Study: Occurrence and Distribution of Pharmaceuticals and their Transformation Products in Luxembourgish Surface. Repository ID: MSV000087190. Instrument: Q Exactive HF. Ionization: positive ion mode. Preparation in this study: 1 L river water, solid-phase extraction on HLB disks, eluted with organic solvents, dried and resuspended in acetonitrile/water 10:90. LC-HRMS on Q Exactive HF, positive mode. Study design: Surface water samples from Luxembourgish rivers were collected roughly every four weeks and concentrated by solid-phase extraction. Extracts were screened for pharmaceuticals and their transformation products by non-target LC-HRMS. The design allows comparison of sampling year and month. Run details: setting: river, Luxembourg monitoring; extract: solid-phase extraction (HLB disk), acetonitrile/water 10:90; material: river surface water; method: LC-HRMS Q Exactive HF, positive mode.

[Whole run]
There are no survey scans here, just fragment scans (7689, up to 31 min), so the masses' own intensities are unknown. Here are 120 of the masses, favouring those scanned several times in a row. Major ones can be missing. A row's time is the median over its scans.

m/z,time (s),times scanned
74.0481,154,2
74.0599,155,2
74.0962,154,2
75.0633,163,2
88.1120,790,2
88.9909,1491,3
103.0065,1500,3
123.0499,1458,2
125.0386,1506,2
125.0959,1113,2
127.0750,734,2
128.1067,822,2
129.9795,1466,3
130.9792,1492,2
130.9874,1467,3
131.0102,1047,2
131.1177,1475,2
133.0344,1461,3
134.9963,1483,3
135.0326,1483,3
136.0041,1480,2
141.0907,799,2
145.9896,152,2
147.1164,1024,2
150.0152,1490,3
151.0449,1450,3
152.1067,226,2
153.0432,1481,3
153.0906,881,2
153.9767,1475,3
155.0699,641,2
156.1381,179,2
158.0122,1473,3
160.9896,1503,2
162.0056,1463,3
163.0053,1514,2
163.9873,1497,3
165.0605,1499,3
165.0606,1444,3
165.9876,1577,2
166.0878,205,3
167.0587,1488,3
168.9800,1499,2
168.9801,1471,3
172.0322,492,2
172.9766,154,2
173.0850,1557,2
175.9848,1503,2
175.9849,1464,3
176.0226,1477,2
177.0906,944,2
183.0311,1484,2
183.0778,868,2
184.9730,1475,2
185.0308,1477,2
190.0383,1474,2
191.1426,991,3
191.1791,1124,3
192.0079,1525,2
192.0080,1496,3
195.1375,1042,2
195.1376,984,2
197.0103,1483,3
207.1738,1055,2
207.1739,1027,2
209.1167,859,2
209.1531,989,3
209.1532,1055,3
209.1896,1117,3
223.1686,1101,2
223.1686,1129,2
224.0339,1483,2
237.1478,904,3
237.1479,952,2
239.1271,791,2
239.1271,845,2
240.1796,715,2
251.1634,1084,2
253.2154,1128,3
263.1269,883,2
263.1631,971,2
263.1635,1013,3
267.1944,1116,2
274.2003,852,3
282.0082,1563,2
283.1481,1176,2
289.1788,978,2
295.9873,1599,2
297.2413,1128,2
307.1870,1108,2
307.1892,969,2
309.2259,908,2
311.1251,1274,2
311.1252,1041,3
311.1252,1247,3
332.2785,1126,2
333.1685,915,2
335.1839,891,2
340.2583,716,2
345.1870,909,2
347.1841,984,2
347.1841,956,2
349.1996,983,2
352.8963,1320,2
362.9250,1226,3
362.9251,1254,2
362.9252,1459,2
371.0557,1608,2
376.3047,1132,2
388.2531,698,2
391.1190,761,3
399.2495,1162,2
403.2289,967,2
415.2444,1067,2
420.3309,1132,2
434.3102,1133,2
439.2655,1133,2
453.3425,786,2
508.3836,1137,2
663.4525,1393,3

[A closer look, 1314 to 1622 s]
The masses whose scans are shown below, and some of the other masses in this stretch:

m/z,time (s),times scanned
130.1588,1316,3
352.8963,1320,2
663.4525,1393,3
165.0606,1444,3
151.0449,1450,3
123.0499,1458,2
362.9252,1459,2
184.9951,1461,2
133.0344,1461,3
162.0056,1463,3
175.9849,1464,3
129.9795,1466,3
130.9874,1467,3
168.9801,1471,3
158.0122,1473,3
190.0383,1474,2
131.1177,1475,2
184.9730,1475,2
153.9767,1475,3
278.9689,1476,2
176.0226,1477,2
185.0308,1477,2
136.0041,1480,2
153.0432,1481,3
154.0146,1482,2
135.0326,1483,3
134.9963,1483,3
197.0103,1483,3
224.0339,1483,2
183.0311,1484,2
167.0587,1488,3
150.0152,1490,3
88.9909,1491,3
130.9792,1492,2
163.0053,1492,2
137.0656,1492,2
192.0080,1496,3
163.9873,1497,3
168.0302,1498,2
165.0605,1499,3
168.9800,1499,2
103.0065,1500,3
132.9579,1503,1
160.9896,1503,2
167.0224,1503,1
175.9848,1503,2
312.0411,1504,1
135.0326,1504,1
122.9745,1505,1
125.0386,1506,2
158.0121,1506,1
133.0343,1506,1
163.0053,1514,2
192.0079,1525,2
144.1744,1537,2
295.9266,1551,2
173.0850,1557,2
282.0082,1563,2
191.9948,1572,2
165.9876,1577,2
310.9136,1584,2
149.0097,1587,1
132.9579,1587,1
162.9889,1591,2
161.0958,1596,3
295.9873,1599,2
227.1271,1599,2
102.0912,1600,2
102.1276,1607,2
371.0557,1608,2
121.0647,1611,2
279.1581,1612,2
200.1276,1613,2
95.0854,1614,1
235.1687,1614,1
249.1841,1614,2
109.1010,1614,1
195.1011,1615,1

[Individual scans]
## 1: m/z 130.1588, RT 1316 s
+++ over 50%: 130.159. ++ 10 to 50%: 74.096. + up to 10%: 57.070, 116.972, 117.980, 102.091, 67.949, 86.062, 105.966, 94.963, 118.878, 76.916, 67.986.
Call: The ion is C8H20N+. Class: Organonitrogen compounds.
Peak assignments: 130.159 precursor | 74.096 C4H12N+ (loss of C4H8) | 57.070 C4H9+ (loss of C4H11N)

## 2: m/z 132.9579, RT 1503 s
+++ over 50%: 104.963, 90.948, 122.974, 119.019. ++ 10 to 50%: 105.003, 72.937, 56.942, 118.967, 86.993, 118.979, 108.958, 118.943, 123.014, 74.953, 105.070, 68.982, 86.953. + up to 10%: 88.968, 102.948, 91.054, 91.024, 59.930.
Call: Likely inorganic or metal-containing ion.

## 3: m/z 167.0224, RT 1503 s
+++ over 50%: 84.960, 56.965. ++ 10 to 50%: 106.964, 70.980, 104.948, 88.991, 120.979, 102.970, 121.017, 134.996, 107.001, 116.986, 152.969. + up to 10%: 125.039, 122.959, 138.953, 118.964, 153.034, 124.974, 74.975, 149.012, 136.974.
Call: Likely inorganic or metal-containing ion.

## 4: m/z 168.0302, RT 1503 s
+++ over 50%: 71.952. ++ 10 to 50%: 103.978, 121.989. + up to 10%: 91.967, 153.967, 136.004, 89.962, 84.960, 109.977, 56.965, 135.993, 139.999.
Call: Likely inorganic or metal-containing ion.

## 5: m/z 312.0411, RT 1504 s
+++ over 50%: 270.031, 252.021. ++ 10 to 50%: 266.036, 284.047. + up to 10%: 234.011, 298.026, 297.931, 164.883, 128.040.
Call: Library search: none. Ranked ion formulas (unconfirmed): C17H11ClNO3+ 0.32; C9H15ClN3O5S+ 0.10. Mass differences fit CO to 284.047, C2H2O to 270.031, CH2O2 to 266.036, C2H4O2 to 252.021.

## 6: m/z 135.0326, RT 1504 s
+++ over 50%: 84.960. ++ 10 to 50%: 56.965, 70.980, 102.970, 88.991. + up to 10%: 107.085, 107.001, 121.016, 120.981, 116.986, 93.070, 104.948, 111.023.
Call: Likely calcium adduct ion: CaC3H11O3+. A better scan would help confirm this.

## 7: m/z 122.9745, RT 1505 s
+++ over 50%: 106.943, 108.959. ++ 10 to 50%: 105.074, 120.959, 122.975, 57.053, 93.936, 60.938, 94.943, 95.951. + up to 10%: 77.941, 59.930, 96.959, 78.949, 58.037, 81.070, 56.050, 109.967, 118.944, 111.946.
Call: Likely inorganic or metal-containing ion.

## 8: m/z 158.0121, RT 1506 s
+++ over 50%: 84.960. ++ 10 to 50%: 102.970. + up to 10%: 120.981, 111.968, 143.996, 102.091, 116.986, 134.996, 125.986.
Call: Likely calcium adduct ion: CaC4H8NO3+.

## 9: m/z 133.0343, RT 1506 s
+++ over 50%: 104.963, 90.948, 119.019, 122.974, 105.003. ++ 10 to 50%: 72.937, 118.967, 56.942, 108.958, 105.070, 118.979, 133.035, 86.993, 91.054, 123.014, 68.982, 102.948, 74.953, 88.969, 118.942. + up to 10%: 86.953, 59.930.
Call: Likely magnesium adduct ion: MgC3H9O4+. A better scan would help confirm this.

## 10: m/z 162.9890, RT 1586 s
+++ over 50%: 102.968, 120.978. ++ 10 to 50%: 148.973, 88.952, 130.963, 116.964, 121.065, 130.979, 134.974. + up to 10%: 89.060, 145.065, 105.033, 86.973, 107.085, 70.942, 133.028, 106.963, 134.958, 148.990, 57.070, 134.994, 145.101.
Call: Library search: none. Formula: undetermined. Mass differences fit CH4O to 130.963, C2H2O to 120.978, C2H4O2 to 102.968.

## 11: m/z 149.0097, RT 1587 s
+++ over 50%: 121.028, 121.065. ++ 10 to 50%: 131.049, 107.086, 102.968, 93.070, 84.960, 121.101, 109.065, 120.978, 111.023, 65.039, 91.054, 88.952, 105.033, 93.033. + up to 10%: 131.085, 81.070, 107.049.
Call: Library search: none. Formula: undetermined. Mass differences fit C2H4 to 120.978, C2H6O to 102.968.

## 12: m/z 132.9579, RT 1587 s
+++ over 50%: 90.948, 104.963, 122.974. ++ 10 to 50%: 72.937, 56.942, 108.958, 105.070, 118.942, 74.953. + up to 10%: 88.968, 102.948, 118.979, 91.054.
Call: Likely inorganic or metal-containing ion.

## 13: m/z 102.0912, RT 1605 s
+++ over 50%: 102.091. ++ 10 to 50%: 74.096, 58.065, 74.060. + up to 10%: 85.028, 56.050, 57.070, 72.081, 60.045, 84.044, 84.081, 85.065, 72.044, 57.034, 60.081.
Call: The ion is C5H12NO+.
Peak assignments: 102.091 precursor | 85.065 C5H9O+ (loss of NH3) | 84.081 C5H10N+ (loss of H2O) | 74.096 C4H12N+ (loss of CO) | 74.060 C3H8NO+ (loss of C2H4) | 72.081 C4H10N+ (loss of CH2O) | 72.044 C3H6NO+ (loss of C2H6) | 60.081 C3H10N+ (loss of C2H2O) | 60.045 C2H6NO+ (loss of C3H6) | 58.065 C3H8N+ (loss of C2H4O) | 57.070 C4H9+ (loss of CH3NO) | 57.034 C3H5O+ (loss of C2H7N) | 56.050 C3H6N+ (loss of C2H6O)

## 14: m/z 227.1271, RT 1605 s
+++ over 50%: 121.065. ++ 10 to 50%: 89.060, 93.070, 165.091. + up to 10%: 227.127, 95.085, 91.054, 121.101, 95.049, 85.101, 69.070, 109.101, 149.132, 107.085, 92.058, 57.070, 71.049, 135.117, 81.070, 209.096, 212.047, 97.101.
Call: Tentative composition C12H19O4+.
Peak assignments: 227.127 precursor | 165.091 C10H13O2+ (loss of C2H6O2) | 149.132 C11H17+ (loss of CH2O4) | 121.101 C9H13+ (loss of C3H6O4) | 121.065 C8H9O+ (loss of C4H10O3) | 109.101 C8H13+ (loss of C4H6O4) | 107.085 C8H11+ (loss of C4H8O4) | 95.085 C7H11+ (loss of C5H8O4) | 95.049 C6H7O+ (loss of C6H12O3) | 93.070 C7H9+ (loss of C5H10O4) | 91.054 C7H7+ (loss of C5H12O4) | 89.060 C4H9O2+ (loss of C8H10O2) | 85.101 C6H13+ (loss of C6H6O4) | 69.070 C5H9+ (loss of C7H10O4) | 57.070 C4H9+ (loss of C8H10O4)

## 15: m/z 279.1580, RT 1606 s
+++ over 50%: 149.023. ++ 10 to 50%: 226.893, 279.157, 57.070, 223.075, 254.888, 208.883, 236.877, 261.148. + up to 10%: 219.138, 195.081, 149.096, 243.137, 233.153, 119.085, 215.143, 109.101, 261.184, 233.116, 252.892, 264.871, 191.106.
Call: The ion is C16H23O4+. Class: Benzene and substituted derivatives.
Peak assignments: 279.157 precursor | 261.148 C16H21O3+ (loss of H2O) | 243.137 C16H19O2+ (loss of 2 H2O) | 233.153 C15H21O2+ (loss of CH2O2) | 233.116 C14H17O3+ (loss of C2H6O) | 219.138 C14H19O2+ (loss of C2H4O2) | 215.143 C15H19O+ (loss of CH2O2 + H2O) | 195.081 C14H11O+ | 191.106 C12H15O2+ (loss of C4H8O2) | 149.096 C10H13O+ (loss of C6H10O3) | 149.023 C8H5O3+ (loss of C8H18O) | 119.085 C9H11+ (loss of C7H12O4) | 109.101 C8H13+ (loss of C8H10O4) | 57.070 C4H9+
Candidates for C16H22O4 [M+H]+, with the chance of each: Dibutyl phthalate, CCCCOC(=O)c1ccccc1C(=O)OCCCC: 25% | Diisobutyl phthalate, CC(C)COC(=O)c1ccccc1C(=O)OCC(C)C: 7% | 2-Methyl butyl propyl phthalate, CCCOC(=O)c1ccccc1C(=O)OCC(C)CC: 5% | none of these: 63%

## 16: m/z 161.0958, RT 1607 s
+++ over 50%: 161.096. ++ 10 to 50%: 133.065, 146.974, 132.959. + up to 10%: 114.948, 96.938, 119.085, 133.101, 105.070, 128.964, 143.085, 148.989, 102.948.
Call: The ion is C11H13O+.
Peak assignments: 161.096 precursor | 143.085 C11H11+ (loss of H2O) | 133.101 C10H13+ (loss of CO) | 133.065 C9H9O+ (loss of C2H4) | 119.085 C9H11+ (loss of C2H2O) | 105.070 C8H9+ (loss of C3H4O)

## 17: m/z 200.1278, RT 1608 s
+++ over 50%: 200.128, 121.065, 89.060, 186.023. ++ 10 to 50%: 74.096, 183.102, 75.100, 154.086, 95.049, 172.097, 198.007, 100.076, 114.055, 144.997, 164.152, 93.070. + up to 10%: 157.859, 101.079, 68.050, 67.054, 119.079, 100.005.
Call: The ion is C10H18NO3+. Class: Phenol ethers.
Peak assignments: 200.128 precursor | 183.102 C10H15O3+ (loss of NH3) | 172.097 C8H14NO3+ (loss of C2H4) | 154.086 C8H12NO2+ (loss of C2H6O) | 121.065 C8H9O+ | 95.049 C6H7O+ (loss of C4H11NO2) | 93.070 C7H9+ (loss of C3H9NO3) | 89.060 C4H9O2+ (loss of C6H9NO) | 67.054 C5H7+ (loss of C5H11NO3)

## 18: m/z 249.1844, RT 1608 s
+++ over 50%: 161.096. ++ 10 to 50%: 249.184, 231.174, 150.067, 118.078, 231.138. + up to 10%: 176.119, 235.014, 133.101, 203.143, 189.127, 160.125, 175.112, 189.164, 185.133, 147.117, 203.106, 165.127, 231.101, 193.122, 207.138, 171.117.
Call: Tentative composition C16H25O2+.
Peak assignments: 249.184 precursor | 231.174 C16H23O+ (loss of H2O) | 203.143 C14H19O+ (loss of C2H6O) | 189.164 C14H21+ (loss of C2H4O2) | 189.127 C13H17O+ (loss of C3H8O) | 185.133 C14H17+ | 175.112 C12H15O+ (loss of C4H10O) | 161.096 C11H13O+ (loss of C5H12O) | 150.067 C9H10O2+• | 147.117 C11H15+ (loss of C5H10O2) | 133.101 C10H13+ (loss of C6H12O2) | 118.078 C9H10+•

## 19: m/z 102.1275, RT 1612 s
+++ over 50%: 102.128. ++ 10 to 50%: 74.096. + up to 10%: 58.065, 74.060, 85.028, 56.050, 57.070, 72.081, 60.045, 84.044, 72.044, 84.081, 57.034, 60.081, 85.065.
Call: Ion C6H16N+, likely [M+H]+ of C6H15N; structure open. Class: Organonitrogen compounds.
Peak assignments: 102.128 precursor | 74.096 C4H12N+ (loss of C2H4) | 72.081 C4H10N+ (loss of C2H6) | 60.081 C3H10N+ (loss of C3H6) | 58.065 C3H8N+ (loss of C3H8) | 57.070 C4H9+ (loss of C2H7N)
Candidates for C6H15N [M+H]+, with the chance of each: Triethylamine, CCN(CC)CC: 44% | none of these: 56%

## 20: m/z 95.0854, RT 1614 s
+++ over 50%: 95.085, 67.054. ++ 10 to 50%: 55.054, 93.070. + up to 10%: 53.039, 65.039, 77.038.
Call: The ion is C7H11+.
Peak assignments: 95.085 precursor | 67.054 C5H7+ (loss of C2H4) | 65.039 C5H5+ (loss of C2H6) | 55.054 C4H7+ (loss of C3H4) | 53.039 C4H5+ (loss of C3H6)

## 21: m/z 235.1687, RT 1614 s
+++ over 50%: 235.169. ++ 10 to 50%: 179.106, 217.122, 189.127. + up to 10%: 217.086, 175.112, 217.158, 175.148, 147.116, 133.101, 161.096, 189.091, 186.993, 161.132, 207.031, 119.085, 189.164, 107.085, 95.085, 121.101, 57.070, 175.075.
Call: The ion is C15H23O2+.
Peak assignments: 235.169 precursor | 217.158 C15H21O+ (loss of H2O) | 189.164 C14H21+ (loss of CH2O2) | 189.127 C13H17O+ (loss of C2H6O) | 179.106 C11H15O2+ (loss of C4H8) | 175.148 C13H19+ (loss of C2H4O2) | 175.112 C12H15O+ (loss of C3H8O) | 161.132 C12H17+ (loss of C3H6O2) | 161.096 C11H13O+ (loss of C4H10O) | 147.116 C11H15+ (loss of C4H8O2) | 133.101 C10H13+ (loss of C5H10O2) | 121.101 C9H13+ (loss of C6H10O2) | 119.085 C9H11+ (loss of C6H12O2) | 107.085 C8H11+ (loss of C7H12O2) | 95.085 C7H11+ (loss of C8H12O2) | 57.070 C4H9+ (loss of C11H14O2)

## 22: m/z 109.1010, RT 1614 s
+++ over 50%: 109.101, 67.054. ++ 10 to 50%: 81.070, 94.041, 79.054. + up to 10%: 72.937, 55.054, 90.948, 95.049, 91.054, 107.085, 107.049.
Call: The ion is C8H13+.
Peak assignments: 109.101 precursor | 81.070 C6H9+ (loss of C2H4) | 79.054 C6H7+ (loss of C2H6) | 67.054 C5H7+ (loss of C3H6) | 55.054 C4H7+ (loss of C4H6)

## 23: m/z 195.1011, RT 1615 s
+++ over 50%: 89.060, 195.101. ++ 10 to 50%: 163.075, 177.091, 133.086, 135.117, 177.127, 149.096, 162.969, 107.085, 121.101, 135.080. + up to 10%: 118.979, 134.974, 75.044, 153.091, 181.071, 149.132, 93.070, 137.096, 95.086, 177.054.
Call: The ion is C11H15O3+.
Peak assignments: 195.101 precursor | 177.091 C11H13O2+ (loss of H2O) | 163.075 C10H11O2+ (loss of CH4O) | 153.091 C9H13O2+ (loss of C2H2O) | 149.096 C10H13O+ (loss of CH2O2) | 137.096 C9H13O+ (loss of C2H2O2) | 135.080 C9H11O+ (loss of C2H4O2) | 121.101 C9H13+ (loss of C2H2O3) | 107.085 C8H11+ (loss of C3H4O3) | 95.086 C7H11+ (loss of C4H4O3) | 93.070 C7H9+ (loss of C4H6O3) | 75.044 C3H7O2+ (loss of C8H8O)

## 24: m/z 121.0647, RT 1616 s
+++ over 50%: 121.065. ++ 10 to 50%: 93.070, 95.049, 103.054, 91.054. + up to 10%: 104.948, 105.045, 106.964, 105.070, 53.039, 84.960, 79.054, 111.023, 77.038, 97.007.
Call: The ion is C8H9O+.
Peak assignments: 121.065 precursor | 103.054 C8H7+ (loss of H2O) | 95.049 C6H7O+ (loss of C2H2) | 93.070 C7H9+ (loss of CO) | 91.054 C7H7+ (loss of CH2O) | 79.054 C6H7+ (loss of C2H2O) | 77.038 C6H5+ (loss of C2H4O) | 53.039 C4H5+ (loss of C4H4O)

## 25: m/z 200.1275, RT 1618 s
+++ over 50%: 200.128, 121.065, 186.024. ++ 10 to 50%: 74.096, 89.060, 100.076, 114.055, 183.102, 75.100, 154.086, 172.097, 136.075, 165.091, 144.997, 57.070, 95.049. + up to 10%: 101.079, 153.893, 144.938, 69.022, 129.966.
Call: The ion is C10H18NO3+. Class: Phenol ethers.
Peak assignments: 200.128 precursor | 183.102 C10H15O3+ (loss of NH3) | 172.097 C8H14NO3+ (loss of C2H4) | 165.091 C10H13O2+ (loss of H2O + NH3) | 154.086 C8H12NO2+ (loss of C2H6O) | 121.065 C8H9O+ | 95.049 C6H7O+ (loss of C4H11NO2) | 89.060 C4H9O2+ (loss of C6H9NO) | 57.070 C4H9+ (loss of C6H9NO3)

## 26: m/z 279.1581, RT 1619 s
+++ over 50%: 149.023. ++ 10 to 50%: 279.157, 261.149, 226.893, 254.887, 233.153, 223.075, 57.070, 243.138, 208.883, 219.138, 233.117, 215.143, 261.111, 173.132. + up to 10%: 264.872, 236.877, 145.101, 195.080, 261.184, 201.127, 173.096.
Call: The ion is C16H23O4+. Class: Benzene and substituted derivatives.
Peak assignments: 279.157 precursor | 261.149 C16H21O3+ (loss of H2O) | 243.138 C16H19O2+ (loss of 2 H2O) | 233.153 C15H21O2+ (loss of CH2O2) | 233.117 C14H17O3+ (loss of C2H6O) | 219.138 C14H19O2+ (loss of C2H4O2) | 215.143 C15H19O+ (loss of CH2O2 + H2O) | 201.127 C14H17O+ (loss of C2H6O3) | 195.080 C14H11O+ | 173.132 C13H17+ (loss of C3H6O4) | 173.096 C12H13O+ (loss of C4H10O3) | 149.023 C8H5O3+ (loss of C8H18O) | 145.101 C11H13+ (loss of C5H10O4) | 57.070 C4H9+
Candidates for C16H22O4 [M+H]+, with the chance of each: Diisobutyl phthalate, CC(C)COC(=O)c1ccccc1C(=O)OCC(C)C: 7% | Octyl hydrogen phthalate, CCCCCCCCOC(=O)c1ccccc1C(=O)O: 3% | Dibutyl phthalate, CCCCOC(=O)c1ccccc1C(=O)OCCCC: 3% | none of these: 87%

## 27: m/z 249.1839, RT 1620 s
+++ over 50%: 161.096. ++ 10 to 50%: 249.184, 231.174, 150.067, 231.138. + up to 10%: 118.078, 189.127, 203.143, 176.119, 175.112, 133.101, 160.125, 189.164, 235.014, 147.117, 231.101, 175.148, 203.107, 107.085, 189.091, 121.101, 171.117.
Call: Tentative composition C16H25O2+.
Peak assignments: 249.184 precursor | 231.174 C16H23O+ (loss of H2O) | 203.143 C14H19O+ (loss of C2H6O) | 189.164 C14H21+ (loss of C2H4O2) | 189.127 C13H17O+ (loss of C3H8O) | 175.148 C13H19+ (loss of C3H6O2) | 175.112 C12H15O+ (loss of C4H10O) | 161.096 C11H13O+ (loss of C5H12O) | 150.067 C9H10O2+• | 147.117 C11H15+ (loss of C5H10O2) | 133.101 C10H13+ (loss of C6H12O2)

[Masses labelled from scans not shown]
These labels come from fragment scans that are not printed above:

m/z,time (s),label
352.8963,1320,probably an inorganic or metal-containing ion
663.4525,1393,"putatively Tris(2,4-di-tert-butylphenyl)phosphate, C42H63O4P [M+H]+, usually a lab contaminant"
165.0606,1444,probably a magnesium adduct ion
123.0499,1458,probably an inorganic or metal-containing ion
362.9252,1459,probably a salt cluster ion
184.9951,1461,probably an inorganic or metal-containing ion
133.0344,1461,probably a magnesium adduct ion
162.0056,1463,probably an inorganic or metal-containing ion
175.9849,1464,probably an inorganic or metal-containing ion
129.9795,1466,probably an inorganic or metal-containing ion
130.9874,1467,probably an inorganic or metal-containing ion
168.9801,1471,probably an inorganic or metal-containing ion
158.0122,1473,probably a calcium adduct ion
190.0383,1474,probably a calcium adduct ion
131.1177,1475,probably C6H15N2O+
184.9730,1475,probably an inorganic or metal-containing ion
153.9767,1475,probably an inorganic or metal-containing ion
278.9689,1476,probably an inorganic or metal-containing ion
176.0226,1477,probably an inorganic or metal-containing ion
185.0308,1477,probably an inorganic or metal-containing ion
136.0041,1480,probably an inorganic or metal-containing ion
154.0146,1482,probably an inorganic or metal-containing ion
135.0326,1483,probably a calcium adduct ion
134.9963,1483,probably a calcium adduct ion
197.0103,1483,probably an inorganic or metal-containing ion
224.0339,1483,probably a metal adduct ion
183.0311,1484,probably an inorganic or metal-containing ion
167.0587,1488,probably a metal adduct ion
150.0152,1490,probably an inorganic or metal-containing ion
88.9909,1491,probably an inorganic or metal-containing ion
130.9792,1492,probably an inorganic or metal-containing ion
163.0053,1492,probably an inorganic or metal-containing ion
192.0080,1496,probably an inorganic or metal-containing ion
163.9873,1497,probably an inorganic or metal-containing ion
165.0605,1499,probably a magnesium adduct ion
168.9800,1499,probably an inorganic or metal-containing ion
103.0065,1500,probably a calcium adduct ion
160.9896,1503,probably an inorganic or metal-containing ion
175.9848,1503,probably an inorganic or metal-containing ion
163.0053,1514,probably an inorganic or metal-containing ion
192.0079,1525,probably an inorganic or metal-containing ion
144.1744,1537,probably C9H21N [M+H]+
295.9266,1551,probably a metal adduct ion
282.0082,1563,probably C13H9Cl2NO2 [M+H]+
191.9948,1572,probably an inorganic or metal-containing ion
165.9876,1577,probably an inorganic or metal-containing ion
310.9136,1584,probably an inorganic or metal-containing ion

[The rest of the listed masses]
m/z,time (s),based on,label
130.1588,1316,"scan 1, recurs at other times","C8H20N+ (perhaps background, or a peak's tail)"
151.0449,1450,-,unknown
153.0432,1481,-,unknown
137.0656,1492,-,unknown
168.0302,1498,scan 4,probably an inorganic or metal-containing ion
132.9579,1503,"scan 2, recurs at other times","probably an inorganic or metal-containing ion (perhaps background, or a peak's tail)"
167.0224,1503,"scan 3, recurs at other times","probably an inorganic or metal-containing ion (perhaps background, or a peak's tail)"
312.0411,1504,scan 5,unknown
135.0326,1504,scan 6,probably a calcium adduct ion
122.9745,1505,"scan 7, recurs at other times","probably an inorganic or metal-containing ion (perhaps background, or a peak's tail)"
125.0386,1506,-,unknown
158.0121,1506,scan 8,probably a calcium adduct ion
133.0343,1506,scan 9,probably a magnesium adduct ion
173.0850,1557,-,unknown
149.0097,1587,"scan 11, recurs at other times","unknown (perhaps background, or a peak's tail)"
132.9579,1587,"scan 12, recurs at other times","probably an inorganic or metal-containing ion (perhaps background, or a peak's tail)"
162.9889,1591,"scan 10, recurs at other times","unknown (perhaps background, or a peak's tail)"
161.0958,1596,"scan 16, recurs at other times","C11H13O+ (perhaps background, or a peak's tail)"
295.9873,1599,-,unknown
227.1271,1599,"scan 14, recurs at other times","tentatively C12H19O4+ (perhaps background, or a peak's tail)"
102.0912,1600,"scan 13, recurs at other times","C5H12NO+ (perhaps background, or a peak's tail)"
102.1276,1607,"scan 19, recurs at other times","probably C6H15N [M+H]+ (perhaps background, or a peak's tail)"
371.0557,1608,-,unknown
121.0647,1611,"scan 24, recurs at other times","C8H9O+ (perhaps background, or a peak's tail)"
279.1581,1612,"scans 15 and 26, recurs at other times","C16H23O4+ (perhaps background, or a peak's tail)"
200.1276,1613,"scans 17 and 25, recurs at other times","C10H18NO3+ (perhaps background, or a peak's tail)"
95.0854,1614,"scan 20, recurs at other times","C7H11+ (perhaps background, or a peak's tail)"
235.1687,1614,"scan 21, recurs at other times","C15H23O2+ (perhaps background, or a peak's tail)"
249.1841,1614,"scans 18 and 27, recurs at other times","tentatively C16H25O2+ (perhaps background, or a peak's tail)"
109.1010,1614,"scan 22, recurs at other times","C8H13+ (perhaps background, or a peak's tail)"
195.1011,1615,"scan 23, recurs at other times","C11H15O3+ (perhaps background, or a peak's tail)"